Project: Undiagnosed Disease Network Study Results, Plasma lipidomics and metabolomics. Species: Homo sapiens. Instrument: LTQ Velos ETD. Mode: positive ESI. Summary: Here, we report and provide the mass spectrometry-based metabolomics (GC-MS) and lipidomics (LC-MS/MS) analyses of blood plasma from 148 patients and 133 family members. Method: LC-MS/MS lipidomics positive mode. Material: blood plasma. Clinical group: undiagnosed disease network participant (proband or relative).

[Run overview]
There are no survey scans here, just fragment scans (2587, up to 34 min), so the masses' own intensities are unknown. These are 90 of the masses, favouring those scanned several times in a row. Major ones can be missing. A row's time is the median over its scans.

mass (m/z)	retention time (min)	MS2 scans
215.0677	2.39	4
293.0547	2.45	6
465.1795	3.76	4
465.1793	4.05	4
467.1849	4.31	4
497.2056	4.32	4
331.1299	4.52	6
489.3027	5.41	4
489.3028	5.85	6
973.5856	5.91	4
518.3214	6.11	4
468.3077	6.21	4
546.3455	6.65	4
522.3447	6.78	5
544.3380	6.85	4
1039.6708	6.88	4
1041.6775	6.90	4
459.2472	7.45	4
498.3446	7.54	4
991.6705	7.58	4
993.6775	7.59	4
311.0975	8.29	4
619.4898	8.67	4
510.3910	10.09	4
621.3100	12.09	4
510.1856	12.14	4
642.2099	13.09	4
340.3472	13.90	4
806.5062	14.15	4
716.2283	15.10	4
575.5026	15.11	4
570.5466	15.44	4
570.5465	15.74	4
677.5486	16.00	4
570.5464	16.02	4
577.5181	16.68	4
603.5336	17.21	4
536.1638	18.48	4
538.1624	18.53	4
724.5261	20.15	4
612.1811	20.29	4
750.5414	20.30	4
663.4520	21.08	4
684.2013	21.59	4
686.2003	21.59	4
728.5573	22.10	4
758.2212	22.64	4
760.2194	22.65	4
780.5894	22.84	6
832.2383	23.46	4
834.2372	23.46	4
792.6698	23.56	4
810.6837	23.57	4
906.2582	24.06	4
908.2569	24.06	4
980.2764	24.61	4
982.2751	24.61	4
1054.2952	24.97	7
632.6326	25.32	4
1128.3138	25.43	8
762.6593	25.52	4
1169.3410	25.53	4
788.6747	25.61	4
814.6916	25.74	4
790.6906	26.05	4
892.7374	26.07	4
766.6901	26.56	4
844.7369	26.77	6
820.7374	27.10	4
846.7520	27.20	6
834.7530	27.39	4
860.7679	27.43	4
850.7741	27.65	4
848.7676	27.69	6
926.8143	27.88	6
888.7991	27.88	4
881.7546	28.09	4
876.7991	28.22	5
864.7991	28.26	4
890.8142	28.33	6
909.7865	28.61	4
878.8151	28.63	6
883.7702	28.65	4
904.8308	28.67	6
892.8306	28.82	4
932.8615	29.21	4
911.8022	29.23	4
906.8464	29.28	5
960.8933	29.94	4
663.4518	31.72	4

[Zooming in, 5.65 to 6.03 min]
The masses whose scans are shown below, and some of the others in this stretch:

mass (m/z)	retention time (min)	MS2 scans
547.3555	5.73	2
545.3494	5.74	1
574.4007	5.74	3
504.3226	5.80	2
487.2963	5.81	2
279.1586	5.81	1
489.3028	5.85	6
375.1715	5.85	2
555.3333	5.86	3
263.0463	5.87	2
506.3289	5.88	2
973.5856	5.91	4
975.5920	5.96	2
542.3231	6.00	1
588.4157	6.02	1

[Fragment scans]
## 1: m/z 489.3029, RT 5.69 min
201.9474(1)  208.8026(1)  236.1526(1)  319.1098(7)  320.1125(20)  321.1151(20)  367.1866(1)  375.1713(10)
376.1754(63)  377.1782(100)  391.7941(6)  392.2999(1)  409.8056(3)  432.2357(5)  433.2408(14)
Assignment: Precursor loses C4H8 to 433.2408. Best ion formula, uncertain: C29H44O4P+. What was isolated is the M+2 isotope of that ion.

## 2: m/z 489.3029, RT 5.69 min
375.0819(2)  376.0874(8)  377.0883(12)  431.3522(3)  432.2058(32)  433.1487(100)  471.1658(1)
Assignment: Best ion formula, uncertain: C29H44O4P+. What was isolated is the M+2 isotope of that ion.

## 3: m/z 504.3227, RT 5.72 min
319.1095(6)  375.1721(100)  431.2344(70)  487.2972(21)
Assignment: Precursor loses NH3 to 487.2972. Best ion formula, uncertain: C29H47NO4P+.
Structure candidates for C29H43O4P [M+NH4]+, most likely first:
CC(C)(C)c1cc2c(c(C(C)(C)C)c1)OP(=O)(O)Oc1c(cc(C(C)(C)C)cc1C(C)(C)C)C2 (47%)
none of these (53%)

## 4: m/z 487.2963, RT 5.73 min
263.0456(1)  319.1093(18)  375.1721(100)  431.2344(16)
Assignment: Precursor loses C4H8 to 431.2344. Tentatively CC(C)(C)c1cc2c(c(C(C)(C)C)c1)OP(=O)(O)Oc1c(cc(C(C)(C)C)cc1C(C)(C)C)C2 (C29H43O4P, [M+H]+). Class: Organic phosphoric acids and derivatives.
Structure candidates for C29H43O4P [M+H]+, most likely first:
CC(C)(C)c1cc2c(c(C(C)(C)C)c1)OP(=O)(O)Oc1c(cc(C(C)(C)C)cc1C(C)(C)C)C2 (54%)
CC(C)(C)c1ccc2c(C(C)(C)C)c1Cc1c(C(C)(C)C)ccc(c1C(C)(C)C)OP(=O)(O)O2 (4%)
COP1(=O)Oc2c(cc(C(C)(C)C)cc2C(C)(C)C)-c2cc(C(C)(C)C)cc(C(C)(C)C)c2O1 (4%)
CC(C)(C)c1cc2c(c(C(C)(C)C)c1)Cc1c(cc(C(C)(C)C)cc1C(C)(C)C)OP(=O)(O)O2 (4%)
none of these (34%)

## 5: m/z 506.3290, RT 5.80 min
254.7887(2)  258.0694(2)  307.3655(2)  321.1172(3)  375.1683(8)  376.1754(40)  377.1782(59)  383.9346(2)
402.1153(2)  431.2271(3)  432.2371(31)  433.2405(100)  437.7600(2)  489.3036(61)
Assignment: Precursor loses NH3 to 489.3036.

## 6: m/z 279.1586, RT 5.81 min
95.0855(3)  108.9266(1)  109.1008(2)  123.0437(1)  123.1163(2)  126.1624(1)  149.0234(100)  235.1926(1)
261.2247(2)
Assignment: Tentatively Dibutyl phthalate, CCCCOC(=O)c1ccccc1C(=O)OCCCC or a related isomer (C16H22O4, [M+H]+). Class: Benzene and substituted derivatives.

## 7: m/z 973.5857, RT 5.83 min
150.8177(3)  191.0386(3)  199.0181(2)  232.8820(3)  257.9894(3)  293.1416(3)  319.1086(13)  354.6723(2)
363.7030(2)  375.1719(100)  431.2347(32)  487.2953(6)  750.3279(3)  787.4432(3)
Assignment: Best ion formula, uncertain: C58H87O8P2+.

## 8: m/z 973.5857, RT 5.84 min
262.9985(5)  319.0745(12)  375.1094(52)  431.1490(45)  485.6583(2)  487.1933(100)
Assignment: Best ion formula, uncertain: C58H87O8P2+. A better scan would help confirm this.

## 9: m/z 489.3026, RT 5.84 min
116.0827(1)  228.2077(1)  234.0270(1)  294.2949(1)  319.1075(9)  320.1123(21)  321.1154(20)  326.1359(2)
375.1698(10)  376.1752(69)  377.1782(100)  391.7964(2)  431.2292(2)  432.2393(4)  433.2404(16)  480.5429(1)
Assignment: Precursor loses C4H8 to 433.2404. Best ion formula, uncertain: C29H44O4P+. What was isolated is the M+2 isotope of that ion.

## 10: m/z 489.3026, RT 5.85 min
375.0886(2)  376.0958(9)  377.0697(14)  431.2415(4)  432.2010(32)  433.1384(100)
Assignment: Best ion formula, uncertain: C29H44O4P+. What was isolated is the M+2 isotope of that ion.

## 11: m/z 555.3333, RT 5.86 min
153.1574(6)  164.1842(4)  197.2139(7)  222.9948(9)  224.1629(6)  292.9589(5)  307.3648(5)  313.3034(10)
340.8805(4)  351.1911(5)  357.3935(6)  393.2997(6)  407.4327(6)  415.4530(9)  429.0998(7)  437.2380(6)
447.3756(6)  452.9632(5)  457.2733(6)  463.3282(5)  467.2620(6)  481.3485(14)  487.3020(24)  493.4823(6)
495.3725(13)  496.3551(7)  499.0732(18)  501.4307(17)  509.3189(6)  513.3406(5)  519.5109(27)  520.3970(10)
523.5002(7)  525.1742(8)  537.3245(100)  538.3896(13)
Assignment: Precursor loses H2O to 537.3245.

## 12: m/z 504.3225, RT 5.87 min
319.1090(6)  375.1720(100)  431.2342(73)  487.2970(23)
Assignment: Precursor loses NH3 to 487.2970. Best ion formula, uncertain: C29H47NO4P+.
Structure candidates for C29H43O4P [M+NH4]+, most likely first:
CC(C)(C)c1cc2c(c(C(C)(C)C)c1)OP(=O)(O)Oc1c(cc(C(C)(C)C)cc1C(C)(C)C)C2 (47%)
none of these (53%)

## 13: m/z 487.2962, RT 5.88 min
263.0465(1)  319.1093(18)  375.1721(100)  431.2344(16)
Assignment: Precursor loses C4H8 to 431.2344. Tentatively CC(C)(C)c1cc2c(c(C(C)(C)C)c1)OP(=O)(O)Oc1c(cc(C(C)(C)C)cc1C(C)(C)C)C2 (C29H43O4P, [M+H]+). Class: Organic phosphoric acids and derivatives.
Structure candidates for C29H43O4P [M+H]+, most likely first:
CC(C)(C)c1cc2c(c(C(C)(C)C)c1)OP(=O)(O)Oc1c(cc(C(C)(C)C)cc1C(C)(C)C)C2 (54%)
CC(C)(C)c1ccc2c(C(C)(C)C)c1Cc1c(C(C)(C)C)ccc(c1C(C)(C)C)OP(=O)(O)O2 (4%)
COP1(=O)Oc2c(cc(C(C)(C)C)cc2C(C)(C)C)-c2cc(C(C)(C)C)cc(C(C)(C)C)c2O1 (4%)
CC(C)(C)c1cc2c(c(C(C)(C)C)c1)Cc1c(cc(C(C)(C)C)cc1C(C)(C)C)OP(=O)(O)O2 (4%)
none of these (34%)

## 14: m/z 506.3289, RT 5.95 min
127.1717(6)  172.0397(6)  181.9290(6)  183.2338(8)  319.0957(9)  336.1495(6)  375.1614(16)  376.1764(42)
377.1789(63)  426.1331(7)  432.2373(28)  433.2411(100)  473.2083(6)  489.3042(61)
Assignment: Precursor loses NH3 to 489.3042. Ranked ion formulas (unconfirmed): C29H48NO4S+, score 0.47; C23H49NNaO9+, score 0.08.

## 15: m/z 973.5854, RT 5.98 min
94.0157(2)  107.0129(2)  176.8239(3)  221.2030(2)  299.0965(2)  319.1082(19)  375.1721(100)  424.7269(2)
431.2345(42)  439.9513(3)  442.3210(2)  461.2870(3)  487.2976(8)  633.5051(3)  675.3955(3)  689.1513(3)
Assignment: Best ion formula, uncertain: C58H87O8P2+.

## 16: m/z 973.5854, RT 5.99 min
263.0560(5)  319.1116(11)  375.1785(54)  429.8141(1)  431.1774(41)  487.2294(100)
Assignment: Best ion formula, uncertain: C58H87O8P2+. A better scan would help confirm this.

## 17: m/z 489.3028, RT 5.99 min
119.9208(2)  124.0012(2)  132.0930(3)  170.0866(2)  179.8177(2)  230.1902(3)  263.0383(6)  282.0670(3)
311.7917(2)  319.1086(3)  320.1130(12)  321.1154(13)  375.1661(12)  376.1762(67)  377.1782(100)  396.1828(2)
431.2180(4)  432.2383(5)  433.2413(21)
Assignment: Precursor loses C4H8 to 433.2413. Best ion formula, uncertain: C29H44O4P+. What was isolated is the M+2 isotope of that ion.

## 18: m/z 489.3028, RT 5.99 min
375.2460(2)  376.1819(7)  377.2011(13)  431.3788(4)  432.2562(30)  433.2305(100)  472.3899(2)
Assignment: Best ion formula, uncertain: C29H44O4P+. What was isolated is the M+2 isotope of that ion.

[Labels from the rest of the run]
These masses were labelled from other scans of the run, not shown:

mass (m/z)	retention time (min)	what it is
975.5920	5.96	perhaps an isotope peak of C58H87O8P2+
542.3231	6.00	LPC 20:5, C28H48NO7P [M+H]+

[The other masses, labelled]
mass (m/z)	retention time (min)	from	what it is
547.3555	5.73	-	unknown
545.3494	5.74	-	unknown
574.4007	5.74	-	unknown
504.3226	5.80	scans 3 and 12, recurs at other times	tentatively C29H47NO4P+ (perhaps background, or a peak's tail)
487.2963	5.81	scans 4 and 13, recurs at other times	tentatively CC(C)(C)c1cc2c(c(C(C)(C)C)c1)OP(=O)(O)Oc1c(cc(C(C)(C)C)cc1C(C)(C)C)C2, C29H43O4P [M+H]+, usually a lab contaminant (perhaps background, or a peak's tail)
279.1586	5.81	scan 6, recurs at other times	tentatively Dibutyl phthalate or an isomer, C16H22O4 [M+H]+, usually a lab contaminant (perhaps background, or a peak's tail)
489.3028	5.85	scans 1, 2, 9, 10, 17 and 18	perhaps an isotope peak of C29H44O4P+
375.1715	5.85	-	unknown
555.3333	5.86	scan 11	unknown
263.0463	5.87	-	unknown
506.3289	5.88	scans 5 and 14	unknown
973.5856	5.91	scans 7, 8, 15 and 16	tentatively C58H87O8P2+
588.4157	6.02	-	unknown